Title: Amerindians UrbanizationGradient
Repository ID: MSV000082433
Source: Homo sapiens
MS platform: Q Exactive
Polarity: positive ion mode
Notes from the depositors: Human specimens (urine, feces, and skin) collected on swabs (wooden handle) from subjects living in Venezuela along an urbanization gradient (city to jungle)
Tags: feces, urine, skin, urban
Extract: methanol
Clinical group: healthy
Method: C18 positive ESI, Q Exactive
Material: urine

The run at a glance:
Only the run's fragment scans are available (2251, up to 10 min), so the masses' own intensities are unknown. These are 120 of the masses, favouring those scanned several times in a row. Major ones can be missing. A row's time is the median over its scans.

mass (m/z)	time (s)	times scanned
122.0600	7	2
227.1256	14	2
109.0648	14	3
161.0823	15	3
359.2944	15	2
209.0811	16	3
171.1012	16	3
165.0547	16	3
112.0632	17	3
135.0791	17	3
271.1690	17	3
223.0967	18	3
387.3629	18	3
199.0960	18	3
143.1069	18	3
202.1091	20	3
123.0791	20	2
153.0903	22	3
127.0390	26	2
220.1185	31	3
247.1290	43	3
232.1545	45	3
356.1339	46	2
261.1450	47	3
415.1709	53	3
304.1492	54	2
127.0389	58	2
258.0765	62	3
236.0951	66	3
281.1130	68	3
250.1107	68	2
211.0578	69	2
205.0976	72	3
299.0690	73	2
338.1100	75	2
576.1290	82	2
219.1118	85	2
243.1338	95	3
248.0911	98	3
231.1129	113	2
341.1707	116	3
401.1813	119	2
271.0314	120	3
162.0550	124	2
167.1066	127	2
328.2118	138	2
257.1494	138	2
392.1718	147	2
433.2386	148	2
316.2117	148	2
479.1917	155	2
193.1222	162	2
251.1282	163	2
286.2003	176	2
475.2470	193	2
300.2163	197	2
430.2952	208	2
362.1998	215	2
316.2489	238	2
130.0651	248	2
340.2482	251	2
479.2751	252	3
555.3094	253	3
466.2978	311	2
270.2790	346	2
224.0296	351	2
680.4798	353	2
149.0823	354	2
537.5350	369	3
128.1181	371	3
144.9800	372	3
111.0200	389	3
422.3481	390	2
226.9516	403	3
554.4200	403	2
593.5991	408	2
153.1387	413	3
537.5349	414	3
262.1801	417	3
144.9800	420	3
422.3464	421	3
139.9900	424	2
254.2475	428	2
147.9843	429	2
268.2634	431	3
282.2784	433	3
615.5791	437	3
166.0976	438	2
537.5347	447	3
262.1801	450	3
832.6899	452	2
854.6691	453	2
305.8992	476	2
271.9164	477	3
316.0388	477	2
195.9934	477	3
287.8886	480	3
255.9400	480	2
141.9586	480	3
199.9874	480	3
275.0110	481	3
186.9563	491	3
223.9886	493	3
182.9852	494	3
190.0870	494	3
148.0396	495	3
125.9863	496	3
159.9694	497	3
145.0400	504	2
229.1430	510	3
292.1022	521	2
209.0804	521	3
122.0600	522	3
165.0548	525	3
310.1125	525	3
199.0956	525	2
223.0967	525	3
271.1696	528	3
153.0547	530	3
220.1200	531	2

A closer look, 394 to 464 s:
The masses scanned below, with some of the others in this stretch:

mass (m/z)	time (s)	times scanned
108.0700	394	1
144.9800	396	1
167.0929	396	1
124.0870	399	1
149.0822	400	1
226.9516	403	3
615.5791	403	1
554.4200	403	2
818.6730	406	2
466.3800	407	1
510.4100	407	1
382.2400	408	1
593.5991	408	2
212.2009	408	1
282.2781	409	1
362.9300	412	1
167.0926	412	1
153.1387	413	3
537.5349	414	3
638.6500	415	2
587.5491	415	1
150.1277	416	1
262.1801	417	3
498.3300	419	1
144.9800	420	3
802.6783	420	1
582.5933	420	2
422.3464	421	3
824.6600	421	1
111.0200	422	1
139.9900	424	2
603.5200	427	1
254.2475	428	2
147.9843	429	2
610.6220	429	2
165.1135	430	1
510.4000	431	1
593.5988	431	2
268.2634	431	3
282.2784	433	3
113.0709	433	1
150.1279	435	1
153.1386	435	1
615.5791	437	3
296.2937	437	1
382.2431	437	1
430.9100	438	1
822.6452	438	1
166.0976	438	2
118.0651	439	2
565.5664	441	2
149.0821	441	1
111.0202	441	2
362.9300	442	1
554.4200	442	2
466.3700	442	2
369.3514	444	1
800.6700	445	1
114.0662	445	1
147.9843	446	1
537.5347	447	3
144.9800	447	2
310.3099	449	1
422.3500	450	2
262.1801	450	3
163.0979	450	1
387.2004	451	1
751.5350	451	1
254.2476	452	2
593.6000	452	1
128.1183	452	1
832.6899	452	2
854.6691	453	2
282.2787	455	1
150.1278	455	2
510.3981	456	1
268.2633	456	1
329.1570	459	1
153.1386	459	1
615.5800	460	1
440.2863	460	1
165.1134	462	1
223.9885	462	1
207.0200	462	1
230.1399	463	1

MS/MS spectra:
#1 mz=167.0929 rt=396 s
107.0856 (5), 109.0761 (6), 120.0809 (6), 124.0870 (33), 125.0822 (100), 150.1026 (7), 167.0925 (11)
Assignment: Composition C7H11N4O+; not identified further. Class: Organonitrogen compounds.
Peak formulas, by exact mass: 109.0761: C6H9N2+ (CH2N2O lost) | 124.0870: C6H10N3+ (HNCO lost) | 125.0822: C5H9N4+ (C2H2O lost) | 167.0925: C7H11N4O+ (precursor)

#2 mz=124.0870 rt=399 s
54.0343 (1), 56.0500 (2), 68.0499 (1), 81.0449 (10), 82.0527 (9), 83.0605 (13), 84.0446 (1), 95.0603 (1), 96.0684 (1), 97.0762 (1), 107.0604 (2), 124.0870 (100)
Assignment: Composition C6H10N3+; not identified further.
Peak formulas, by exact mass: 54.0343: C3H4N+ (C3H6N2 lost) | 56.0500: C3H6N+ (C3H4N2 lost) | 68.0499: C4H6N+ (C2H4N2 lost) | 81.0449: C4H5N2+ (C2H5N lost) | 83.0605: C4H7N2+ (C2H3N lost) | 95.0603: C5H7N2+ (CH3N lost) | 97.0762: C5H9N2+ (HCN lost) | 107.0604: C6H7N2+ (NH3 lost) | 124.0870: C6H10N3+ (precursor)

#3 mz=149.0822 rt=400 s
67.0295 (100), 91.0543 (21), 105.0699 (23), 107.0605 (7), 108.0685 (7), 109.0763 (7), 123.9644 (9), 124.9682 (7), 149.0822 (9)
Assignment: Composition C7H9N4+; not identified further.
Peak formulas, by exact mass: 67.0295: C3H3N2+ (C4H6N2 lost) | 107.0605: C6H7N2+ (CH2N2 lost) | 109.0763: C6H9N2+ (CN2 lost) | 149.0822: C7H9N4+ (precursor)
Candidates for C7H8N4 [M+H]+, with the chance of each: (2,6-dimethylpyrimidin-4-yl)cyanamide, Cc1cc(NC#N)nc(C)n1 (0.44) | (4,6-Dimethylpyrimidin-2-yl)cyanamide, Cc1cc(C)nc(NC#N)n1 (0.12) | 5,7-dimethyl-[1,2,4]triazolo[1,5-a]pyrimidine, Cc1cc(C)n2ncnc2n1 (0.09) | other (0.35)

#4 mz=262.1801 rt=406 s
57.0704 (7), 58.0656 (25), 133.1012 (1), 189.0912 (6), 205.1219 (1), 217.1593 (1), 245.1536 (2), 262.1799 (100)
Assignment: Composition C16H24NO2+; not identified further.
Peak formulas, by exact mass: 57.0704: C4H9+ | 58.0656: C3H8N+ | 133.1012: C10H13+ (C6H11NO2 lost) | 189.0912: C12H13O2+ (C4H11N lost) | 205.1219: C13H17O2+ (C3H7N lost) | 217.1593: C15H21O+ (CH3NO lost) | 245.1536: C16H21O2+ (NH3 lost) | 262.1799: C16H24NO2+ (precursor)

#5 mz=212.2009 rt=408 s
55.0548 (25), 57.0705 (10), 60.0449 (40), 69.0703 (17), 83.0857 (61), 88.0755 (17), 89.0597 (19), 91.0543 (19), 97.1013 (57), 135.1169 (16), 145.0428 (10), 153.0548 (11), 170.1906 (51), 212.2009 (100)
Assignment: Composition C13H26NO+; not identified further.
Peak formulas, by exact mass: 55.0548: C4H7+ (C9H19NO lost) | 57.0705: C4H9+ (C9H17NO lost) | 60.0449: C2H6NO+ (C11H20 lost) | 69.0703: C5H9+ (C8H17NO lost) | 83.0857: C6H11+ (C7H15NO lost) | 88.0755: C4H10NO+ (C9H16 lost) | 91.0543: C7H7+ | 97.1013: C7H13+ (C6H13NO lost) | 135.1169: C10H15+ | 170.1906: C11H24N+ (C2H2O lost) | 212.2009: C13H26NO+ (precursor)

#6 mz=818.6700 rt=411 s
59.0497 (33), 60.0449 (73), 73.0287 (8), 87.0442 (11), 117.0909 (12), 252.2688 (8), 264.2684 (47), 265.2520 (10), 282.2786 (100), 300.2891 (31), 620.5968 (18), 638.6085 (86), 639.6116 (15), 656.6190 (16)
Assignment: Ion C46H92NO10+, likely [M+H]+ of C46H91NO10; structure open.
Peak formulas, by exact mass: 59.0497: C3H7O+ | 60.0449: C2H6NO+ | 73.0287: C3H5O2+ | 87.0442: C4H7O2+ | 117.0909: C6H13O2+ | 252.2688: C17H34N+ | 264.2684: C18H34N+ | 265.2520: C18H33O+ | 282.2786: C18H36NO+ | 300.2891: C18H38NO2+ | 620.5968: C40H78NO3+ (C6H14O7 lost) | 638.6085: C40H80NO4+ (C6H12O6 lost) | 656.6190: C40H82NO5+ (C6H10O5 lost)

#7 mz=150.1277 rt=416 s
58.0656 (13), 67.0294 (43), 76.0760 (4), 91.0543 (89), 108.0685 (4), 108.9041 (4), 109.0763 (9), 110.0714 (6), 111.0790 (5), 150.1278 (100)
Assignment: Composition C10H16N+; not identified further. Class: Benzene and substituted derivatives.
Peak formulas, by exact mass: 58.0656: C3H8N+ (C7H8 lost) | 91.0543: C7H7+ (C3H9N lost) | 150.1278: C10H16N+ (precursor)

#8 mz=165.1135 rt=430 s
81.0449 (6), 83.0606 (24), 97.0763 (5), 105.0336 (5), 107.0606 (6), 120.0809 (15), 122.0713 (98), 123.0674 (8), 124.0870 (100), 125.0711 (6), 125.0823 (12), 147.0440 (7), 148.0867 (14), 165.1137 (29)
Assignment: Composition C8H13N4+; not identified further.
Peak formulas, by exact mass: 81.0449: C4H5N2+ (C4H8N2 lost) | 83.0606: C4H7N2+ (C4H6N2 lost) | 97.0763: C5H9N2+ (C3H4N2 lost) | 107.0606: C6H7N2+ (C2H6N2 lost) | 122.0713: C6H8N3+ (C2H5N lost) | 123.0674: C5H7N4+ (C3H6 lost) | 124.0870: C6H10N3+ (C2H3N lost) | 125.0823: C5H9N4+ (C3H4 lost) | 148.0867: C8H10N3+ (NH3 lost) | 165.1137: C8H13N4+ (precursor)

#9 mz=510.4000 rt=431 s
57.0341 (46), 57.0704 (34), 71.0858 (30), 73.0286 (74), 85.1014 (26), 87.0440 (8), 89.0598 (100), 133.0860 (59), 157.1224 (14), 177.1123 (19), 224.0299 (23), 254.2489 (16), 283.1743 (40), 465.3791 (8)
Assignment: Ion C26H56NO8+, likely [M+NH4]+ of C26H52O8; structure open.
Peak formulas, by exact mass: 57.0341: C3H5O+ | 57.0704: C4H9+ | 71.0858: C5H11+ | 73.0286: C3H5O2+ | 85.1014: C6H13+ | 87.0440: C4H7O2+ | 89.0598: C4H9O2+ | 133.0860: C6H13O3+ | 157.1224: C9H17O2+ | 177.1123: C8H17O4+ | 254.2489: C16H32NO+ | 283.1743: C12H27O7+ | 465.3791: C25H53O7+ (CH3NO lost)

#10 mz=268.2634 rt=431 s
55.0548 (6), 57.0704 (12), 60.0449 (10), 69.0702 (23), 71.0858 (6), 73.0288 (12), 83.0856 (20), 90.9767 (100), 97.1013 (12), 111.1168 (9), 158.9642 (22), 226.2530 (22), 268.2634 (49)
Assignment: Ion formula probably C17H34NO+.

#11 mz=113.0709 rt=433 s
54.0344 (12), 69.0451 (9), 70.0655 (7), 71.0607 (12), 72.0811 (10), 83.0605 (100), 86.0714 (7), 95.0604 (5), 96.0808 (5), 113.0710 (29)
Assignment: Ion C5H9N2O+, likely [M+H]+ of C5H8N2O; structure open.
Peak formulas, by exact mass: 54.0344: C3H4N+ (C2H5NO lost) | 69.0451: C3H5N2+ (C2H4O lost) | 70.0655: C4H8N+ (HNCO lost) | 71.0607: C3H7N2+ (C2H2O lost) | 83.0605: C4H7N2+ (CH2O lost) | 95.0604: C5H7N2+ (H2O lost) | 113.0710: C5H9N2O+ (precursor)

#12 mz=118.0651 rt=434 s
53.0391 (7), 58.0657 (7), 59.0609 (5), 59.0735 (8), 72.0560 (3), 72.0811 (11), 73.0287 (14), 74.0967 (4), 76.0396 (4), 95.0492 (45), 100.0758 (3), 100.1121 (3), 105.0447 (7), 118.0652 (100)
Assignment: Composition C8H8N+; not identified further.

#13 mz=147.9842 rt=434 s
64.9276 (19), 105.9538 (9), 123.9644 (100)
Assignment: Reads as inorganic or metal-containing ion.

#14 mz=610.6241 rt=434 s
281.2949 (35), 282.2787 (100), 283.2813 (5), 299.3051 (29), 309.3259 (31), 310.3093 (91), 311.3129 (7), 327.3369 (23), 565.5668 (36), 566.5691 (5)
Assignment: Composition C38H80N3O2+; not identified further. This ion alone may not settle the call.
Peak formulas, by exact mass: 281.2949: C18H37N2+ | 282.2787: C18H36NO+ | 299.3051: C18H39N2O+ | 309.3259: C20H41N2+ | 310.3093: C20H40NO+ | 327.3369: C20H43N2O+ | 565.5668: C36H73N2O2+ (C2H7N lost)

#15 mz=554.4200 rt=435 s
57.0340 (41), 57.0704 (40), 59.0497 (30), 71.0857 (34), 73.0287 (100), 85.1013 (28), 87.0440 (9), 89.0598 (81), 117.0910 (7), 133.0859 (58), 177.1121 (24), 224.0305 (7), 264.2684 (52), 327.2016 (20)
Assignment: By mass alone: 117.0910 C6H13O2+, 89.0598 C4H9O2+, 87.0440 C4H7O2+, 85.1013 C6H13+, 73.0287 C3H5O2+, 71.0857 C5H11+, 59.0497 C3H7O+, 57.0704 C4H9+, 57.0340 C3H5O+.

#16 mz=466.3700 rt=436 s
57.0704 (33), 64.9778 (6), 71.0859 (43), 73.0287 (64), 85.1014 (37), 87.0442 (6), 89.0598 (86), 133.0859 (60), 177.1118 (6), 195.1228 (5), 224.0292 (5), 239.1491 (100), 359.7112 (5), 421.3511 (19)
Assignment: By mass alone: 89.0598 C4H9O2+, 87.0442 C4H7O2+, 85.1014 C6H13+, 73.0287 C3H5O2+, 71.0859 C5H11+, 57.0704 C4H9+.

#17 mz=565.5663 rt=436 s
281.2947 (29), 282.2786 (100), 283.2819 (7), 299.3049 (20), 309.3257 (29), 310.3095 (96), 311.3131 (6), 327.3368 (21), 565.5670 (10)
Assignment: Likely N-[2-(hexadecanoylamino)ethyl]octadecanamide, CCCCCCCCCCCCCCCCCC(=O)NCCNC(=O)CCCCCCCCCCCCCCC or a close isomer (C36H72N2O2, [M+H]+). Class: Fatty Acyls.
Peak formulas, by exact mass: 281.2947: C18H37N2+ | 282.2786: C18H36NO+ | 299.3049: C18H39N2O+ | 309.3257: C20H41N2+ | 310.3095: C20H40NO+ | 327.3368: C20H43N2O+ | 565.5670: C36H73N2O2+ (precursor)

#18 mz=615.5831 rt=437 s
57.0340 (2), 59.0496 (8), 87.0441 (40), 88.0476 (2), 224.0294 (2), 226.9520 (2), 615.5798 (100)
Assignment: Tentatively CCCCCCCCCCCCCCCCCC(=O)NCCNC(=O)CCCCCCCCCCCCCCCCC or a related isomer (C38H76N2O2, [M+Na]+). Class: Fatty Acyls. This ion alone may not settle the call.
Peak formulas, by exact mass: 57.0340: C3H5O+ | 59.0496: C3H7O+ | 87.0441: C4H7O2+ | 615.5798: C38H76N2NaO2+ (precursor)

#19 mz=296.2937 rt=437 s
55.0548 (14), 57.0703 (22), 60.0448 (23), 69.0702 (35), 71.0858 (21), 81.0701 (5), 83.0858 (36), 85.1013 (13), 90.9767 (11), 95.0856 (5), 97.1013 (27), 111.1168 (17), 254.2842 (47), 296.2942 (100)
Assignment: Composition C19H38NO+; not identified further.
Peak formulas, by exact mass: 55.0548: C4H7+ | 57.0703: C4H9+ | 60.0448: C2H6NO+ | 69.0702: C5H9+ | 71.0858: C5H11+ | 81.0701: C6H9+ | 83.0858: C6H11+ | 85.1013: C6H13+ | 95.0856: C7H11+ | 97.1013: C7H13+ (C12H25NO lost) | 111.1168: C8H15+ (C11H23NO lost) | 254.2842: C17H36N+ (C2H2O lost) | 296.2942: C19H38NO+ (precursor)

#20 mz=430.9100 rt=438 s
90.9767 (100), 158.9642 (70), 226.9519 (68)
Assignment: Reads as salt cluster ion.

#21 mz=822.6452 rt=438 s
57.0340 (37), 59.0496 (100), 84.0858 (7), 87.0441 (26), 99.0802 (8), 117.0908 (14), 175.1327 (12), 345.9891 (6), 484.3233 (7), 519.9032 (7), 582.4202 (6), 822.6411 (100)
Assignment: A weak lead: HexCer 40:1;O3, C46H89NO9, [M+Na]+. This ion alone may not settle the call.
Peak formulas, by exact mass: 57.0340: C3H5O+ | 59.0496: C3H7O+ | 87.0441: C4H7O2+ | 99.0802: C6H11O+ | 117.0908: C6H13O2+ | 175.1327: C9H19O3+ | 484.3233: C24H47NNaO7+ | 822.6411: C46H89NNaO9+ (precursor)

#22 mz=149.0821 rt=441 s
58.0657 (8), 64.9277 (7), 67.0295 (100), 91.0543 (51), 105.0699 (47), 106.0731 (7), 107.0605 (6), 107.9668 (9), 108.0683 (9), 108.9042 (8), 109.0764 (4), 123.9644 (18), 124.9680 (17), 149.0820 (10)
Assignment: Ion C7H9N4+, likely [M+H]+ of C7H8N4; structure open.

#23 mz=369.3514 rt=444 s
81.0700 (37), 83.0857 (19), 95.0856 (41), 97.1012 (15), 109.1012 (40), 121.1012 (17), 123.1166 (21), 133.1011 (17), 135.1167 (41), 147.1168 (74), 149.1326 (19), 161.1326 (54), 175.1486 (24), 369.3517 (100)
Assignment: Composition C27H45+; not identified further. Class: Steroids and steroid derivatives.
Peak formulas, by exact mass: 81.0700: C6H9+ | 83.0857: C6H11+ | 95.0856: C7H11+ | 97.1012: C7H13+ | 109.1012: C8H13+ | 121.1012: C9H13+ | 123.1166: C9H15+ | 133.1011: C10H13+ | 135.1167: C10H15+ | 147.1168: C11H15+ | 149.1326: C11H17+ | 161.1326: C12H17+ | 175.1486: C13H19+ (C14H26 lost) | 369.3517: C27H45+ (precursor)

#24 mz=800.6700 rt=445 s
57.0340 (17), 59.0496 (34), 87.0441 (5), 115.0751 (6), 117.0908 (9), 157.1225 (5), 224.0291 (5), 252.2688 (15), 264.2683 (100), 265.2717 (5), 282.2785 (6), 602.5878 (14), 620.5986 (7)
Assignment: By mass alone: 59.0496 C3H7O+, 57.0340 C3H5O+.

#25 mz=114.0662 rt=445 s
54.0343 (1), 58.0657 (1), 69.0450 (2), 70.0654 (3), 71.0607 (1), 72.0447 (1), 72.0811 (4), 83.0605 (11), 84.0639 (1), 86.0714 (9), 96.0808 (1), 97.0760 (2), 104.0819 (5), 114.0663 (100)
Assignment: Ion C4H8N3O+, likely [M+H]+ of C4H7N3O; structure open.

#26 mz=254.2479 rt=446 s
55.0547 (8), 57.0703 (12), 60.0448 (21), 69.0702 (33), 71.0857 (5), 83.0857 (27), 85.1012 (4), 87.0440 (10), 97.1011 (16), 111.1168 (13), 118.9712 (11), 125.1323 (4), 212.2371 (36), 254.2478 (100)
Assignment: Ion C16H32NO+, likely [M+H]+ of C16H31NO; structure open.
Peak formulas, by exact mass: 55.0547: C4H7+ (C12H25NO lost) | 57.0703: C4H9+ (C12H23NO lost) | 60.0448: C2H6NO+ (C14H26 lost) | 69.0702: C5H9+ (C11H23NO lost) | 71.0857: C5H11+ (C11H21NO lost) | 83.0857: C6H11+ (C10H21NO lost) | 85.1012: C6H13+ (C10H19NO lost) | 97.1011: C7H13+ (C9H19NO lost) | 111.1168: C8H15+ (C8H17NO lost) | 125.1323: C9H17+ (C7H15NO lost) | 212.2371: C14H30N+ (C2H2O lost) | 254.2478: C16H32NO+ (precursor)

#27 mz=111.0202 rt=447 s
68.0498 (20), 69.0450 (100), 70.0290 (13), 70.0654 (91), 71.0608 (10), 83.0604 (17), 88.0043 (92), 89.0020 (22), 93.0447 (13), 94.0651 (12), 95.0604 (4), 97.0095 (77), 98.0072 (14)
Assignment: Not annotated.

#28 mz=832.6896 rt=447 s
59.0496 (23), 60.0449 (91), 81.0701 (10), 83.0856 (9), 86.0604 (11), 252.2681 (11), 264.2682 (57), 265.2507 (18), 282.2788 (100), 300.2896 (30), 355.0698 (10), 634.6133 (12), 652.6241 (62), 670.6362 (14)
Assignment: [M+H]+ of HexCer 41:0;O4, C47H93NO10.
Peak formulas, by exact mass: 59.0496: C3H7O+ | 60.0449: C2H6NO+ | 81.0701: C6H9+ | 83.0856: C6H11+ | 86.0604: C4H8NO+ | 252.2681: C17H34N+ | 264.2682: C18H34N+ | 282.2788: C18H36NO+ | 300.2896: C18H38NO2+ | 634.6133: C41H80NO3+ (C6H14O7 lost) | 652.6241: C41H82NO4+ (C6H12O6 lost) | 670.6362: C41H84NO5+ (C6H10O5 lost)

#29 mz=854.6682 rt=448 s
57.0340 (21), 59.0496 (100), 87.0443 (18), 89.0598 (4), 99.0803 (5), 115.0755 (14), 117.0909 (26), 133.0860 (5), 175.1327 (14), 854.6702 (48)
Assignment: Elutes with scan 28, and the two masses fit one molecule, C47H93NO10, as [M+H]+ there and [M+Na]+ here. Probably HexCer 41:0;O4, C47H93NO10, as [M+Na]+. This ion alone may not settle the call.
Peak formulas, by exact mass: 57.0340: C3H5O+ | 59.0496: C3H7O+ | 87.0443: C4H7O2+ | 99.0803: C6H11O+ | 115.0755: C6H11O2+ | 117.0909: C6H13O2+ | 175.1327: C9H19O3+ | 854.6702: C47H93NNaO10+ (precursor)

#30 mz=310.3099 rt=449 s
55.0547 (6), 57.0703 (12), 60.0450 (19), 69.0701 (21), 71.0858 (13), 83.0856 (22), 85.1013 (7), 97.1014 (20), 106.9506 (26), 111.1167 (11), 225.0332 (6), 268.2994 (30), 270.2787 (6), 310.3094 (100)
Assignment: Composition C20H40NO+; not identified further. Possibly formed in the source.
Peak formulas, by exact mass: 55.0547: C4H7+ | 57.0703: C4H9+ | 60.0450: C2H6NO+ | 69.0701: C5H9+ | 71.0858: C5H11+ | 83.0856: C6H11+ | 85.1013: C6H13+ | 97.1014: C7H13+ | 111.1167: C8H15+ (C12H25NO lost) | 268.2994: C18H38N+ (C2H2O lost) | 270.2787: C17H36NO+ (C3H4 lost) | 310.3094: C20H40NO+ (precursor)

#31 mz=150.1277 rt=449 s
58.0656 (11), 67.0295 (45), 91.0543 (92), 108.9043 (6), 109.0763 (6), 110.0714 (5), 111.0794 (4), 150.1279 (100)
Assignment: Composition C10H16N+; not identified further. Class: Benzene and substituted derivatives.
Peak formulas, by exact mass: 58.0656: C3H8N+ (C7H8 lost) | 91.0543: C7H7+ (C3H9N lost) | 150.1279: C10H16N+ (precursor)

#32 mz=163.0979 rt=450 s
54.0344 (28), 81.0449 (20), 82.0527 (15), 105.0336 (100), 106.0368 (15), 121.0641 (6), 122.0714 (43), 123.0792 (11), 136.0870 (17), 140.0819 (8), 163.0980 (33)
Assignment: Composition C8H11N4+; not identified further.
Peak formulas, by exact mass: 54.0344: C3H4N+ (C5H7N3 lost) | 81.0449: C4H5N2+ (C4H6N2 lost) | 122.0714: C6H8N3+ (C2H3N lost) | 123.0792: C6H9N3+• | 136.0870: C7H10N3+ (HCN lost) | 163.0980: C8H11N4+ (precursor)

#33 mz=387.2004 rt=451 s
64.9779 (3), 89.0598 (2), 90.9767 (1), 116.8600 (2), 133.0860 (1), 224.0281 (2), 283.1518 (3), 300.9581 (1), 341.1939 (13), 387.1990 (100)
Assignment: By mass alone: 133.0860 C6H13O3+, 89.0598 C4H9O2+.

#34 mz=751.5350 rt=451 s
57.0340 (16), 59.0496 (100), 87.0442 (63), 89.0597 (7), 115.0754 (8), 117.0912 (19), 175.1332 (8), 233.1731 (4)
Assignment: Ion formula probably C40H77N2NaO7P+. This ion alone may not settle the call.
Peak formulas, by exact mass: 57.0340: C3H5O+ | 59.0496: C3H7O+ | 87.0442: C4H7O2+ | 115.0754: C6H11O2+ | 117.0912: C6H13O2+ | 175.1332: C9H19O3+

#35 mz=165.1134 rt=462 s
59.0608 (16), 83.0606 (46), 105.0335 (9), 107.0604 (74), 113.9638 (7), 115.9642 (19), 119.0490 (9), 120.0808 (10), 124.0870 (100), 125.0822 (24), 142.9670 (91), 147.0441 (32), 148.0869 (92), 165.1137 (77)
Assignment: Composition C8H13N4+; not identified further.
Peak formulas, by exact mass: 59.0608: C2H7N2+ (C6H6N2 lost) | 83.0606: C4H7N2+ (C4H6N2 lost) | 107.0604: C6H7N2+ (C2H6N2 lost) | 124.0870: C6H10N3+ (C2H3N lost) | 125.0822: C5H9N4+ (C3H4 lost) | 148.0869: C8H10N3+ (NH3 lost) | 165.1137: C8H13N4+ (precursor)

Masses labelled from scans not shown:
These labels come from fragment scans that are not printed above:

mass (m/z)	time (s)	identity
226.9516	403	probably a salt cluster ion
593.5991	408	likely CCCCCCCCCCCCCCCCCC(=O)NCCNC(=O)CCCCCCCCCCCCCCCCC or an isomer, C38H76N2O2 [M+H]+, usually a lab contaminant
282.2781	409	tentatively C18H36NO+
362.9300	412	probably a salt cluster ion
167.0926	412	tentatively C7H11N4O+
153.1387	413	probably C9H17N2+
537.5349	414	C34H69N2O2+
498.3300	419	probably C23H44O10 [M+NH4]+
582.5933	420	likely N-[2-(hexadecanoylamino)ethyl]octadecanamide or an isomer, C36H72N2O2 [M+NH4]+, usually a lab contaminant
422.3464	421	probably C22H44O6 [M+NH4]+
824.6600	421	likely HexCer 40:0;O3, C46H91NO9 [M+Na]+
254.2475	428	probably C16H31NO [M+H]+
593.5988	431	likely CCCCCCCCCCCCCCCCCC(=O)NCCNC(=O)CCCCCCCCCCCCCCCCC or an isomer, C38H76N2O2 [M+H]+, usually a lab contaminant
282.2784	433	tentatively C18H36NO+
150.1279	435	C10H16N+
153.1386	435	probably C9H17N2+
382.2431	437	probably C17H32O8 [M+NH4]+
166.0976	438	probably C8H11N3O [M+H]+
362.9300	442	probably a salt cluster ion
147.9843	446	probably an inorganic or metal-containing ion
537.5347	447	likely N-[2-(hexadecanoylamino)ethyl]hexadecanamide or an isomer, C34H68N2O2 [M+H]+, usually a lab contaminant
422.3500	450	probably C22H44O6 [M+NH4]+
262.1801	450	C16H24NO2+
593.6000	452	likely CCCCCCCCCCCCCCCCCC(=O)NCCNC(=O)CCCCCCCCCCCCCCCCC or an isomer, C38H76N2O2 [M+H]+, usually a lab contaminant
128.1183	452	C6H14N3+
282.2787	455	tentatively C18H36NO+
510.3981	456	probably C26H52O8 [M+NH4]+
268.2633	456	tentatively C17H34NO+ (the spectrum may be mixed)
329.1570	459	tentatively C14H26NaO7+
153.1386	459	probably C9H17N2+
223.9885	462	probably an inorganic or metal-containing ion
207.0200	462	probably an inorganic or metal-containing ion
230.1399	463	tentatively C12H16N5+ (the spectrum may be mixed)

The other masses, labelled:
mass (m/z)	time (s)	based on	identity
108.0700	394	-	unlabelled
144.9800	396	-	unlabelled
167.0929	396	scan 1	C7H11N4O+
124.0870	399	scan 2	C6H10N3+
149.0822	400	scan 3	C7H9N4+
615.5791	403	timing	probably [M+Na]+ of the molecule that gives 593.5991 (C38H76N2O2), usually a lab contaminant
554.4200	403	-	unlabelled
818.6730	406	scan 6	probably C46H91NO10 [M+H]+
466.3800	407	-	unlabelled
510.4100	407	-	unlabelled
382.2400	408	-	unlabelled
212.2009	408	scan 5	C13H26NO+
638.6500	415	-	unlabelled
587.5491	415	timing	probably [M+Na]+ of the molecule that gives 582.5933 (likely N-[2-(hexadecanoylamino)ethyl]octadecanamide or an isomer), usually a lab contaminant
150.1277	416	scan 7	C10H16N+
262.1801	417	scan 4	C16H24NO2+
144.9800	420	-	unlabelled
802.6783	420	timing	probably [M+H]+ of the molecule that gives 824.6600 (likely HexCer 40:0;O3)
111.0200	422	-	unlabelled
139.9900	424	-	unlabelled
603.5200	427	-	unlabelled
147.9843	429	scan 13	probably an inorganic or metal-containing ion
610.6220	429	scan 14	probably C38H80N3O2+
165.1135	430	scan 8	C8H13N4+
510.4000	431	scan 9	probably C26H52O8 [M+NH4]+
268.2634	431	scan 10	tentatively C17H34NO+
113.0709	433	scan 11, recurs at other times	probably C5H8N2O [M+H]+ (perhaps background, or a peak's tail)
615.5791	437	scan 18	tentatively CCCCCCCCCCCCCCCCCC(=O)NCCNC(=O)CCCCCCCCCCCCCCCCC or an isomer, C38H76N2O2 [M+Na]+, usually a lab contaminant
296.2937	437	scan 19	C19H38NO+
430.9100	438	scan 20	probably a salt cluster ion
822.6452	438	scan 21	tentatively HexCer 40:1;O3, C46H89NO9 [M+Na]+
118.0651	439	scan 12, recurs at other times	probably C8H8N+ (perhaps background, or a peak's tail)
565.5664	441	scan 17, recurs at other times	likely N-[2-(hexadecanoylamino)ethyl]octadecanamide or an isomer, C36H72N2O2 [M+H]+, usually a lab contaminant (perhaps background, or a peak's tail)
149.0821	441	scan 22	probably C7H8N4 [M+H]+
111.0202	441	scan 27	unlabelled
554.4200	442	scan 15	unlabelled
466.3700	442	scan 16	unlabelled
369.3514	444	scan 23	C27H45+
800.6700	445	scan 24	unlabelled
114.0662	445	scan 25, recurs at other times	probably C4H7N3O [M+H]+ (perhaps background, or a peak's tail)
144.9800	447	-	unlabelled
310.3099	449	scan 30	C20H40NO+
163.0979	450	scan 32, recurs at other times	C8H11N4+ (perhaps background, or a peak's tail)
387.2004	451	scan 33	unlabelled
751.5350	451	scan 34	tentatively C40H77N2NaO7P+
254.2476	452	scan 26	probably C16H31NO [M+H]+
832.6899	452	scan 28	HexCer 41:0;O4, C47H93NO10 [M+H]+
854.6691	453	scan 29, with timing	probably [M+Na]+ of the molecule that gives 832.6899 (HexCer 41:0;O4)
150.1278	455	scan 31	C10H16N+
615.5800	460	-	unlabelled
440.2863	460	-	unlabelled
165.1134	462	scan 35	C8H13N4+

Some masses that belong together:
- At 408 s, 2 masses probably come from one molecule, likely CCCCCCCCCCCCCCCCCC(=O)NCCNC(=O)CCCCCCCCCCCCCCCCC or an isomer (C38H76N2O2), usually a lab contaminant: 593.5991 [M+H]+ and 615.5791 [M+Na]+.
- At 420 s, 2 masses probably come from one molecule, likely N-[2-(hexadecanoylamino)ethyl]octadecanamide or an isomer (C36H72N2O2), usually a lab contaminant: 582.5933 [M+NH4]+ and 587.5491 [M+Na]+.
- At 421 s, 2 masses probably come from one molecule, likely HexCer 40:0;O3 (C46H91NO9): 824.6600 [M+Na]+ and 802.6783 [M+H]+.
- At 452 s, 2 masses probably come from one molecule, HexCer 41:0;O4 (C47H93NO10): 832.6899 [M+H]+ and 854.6691 [M+Na]+.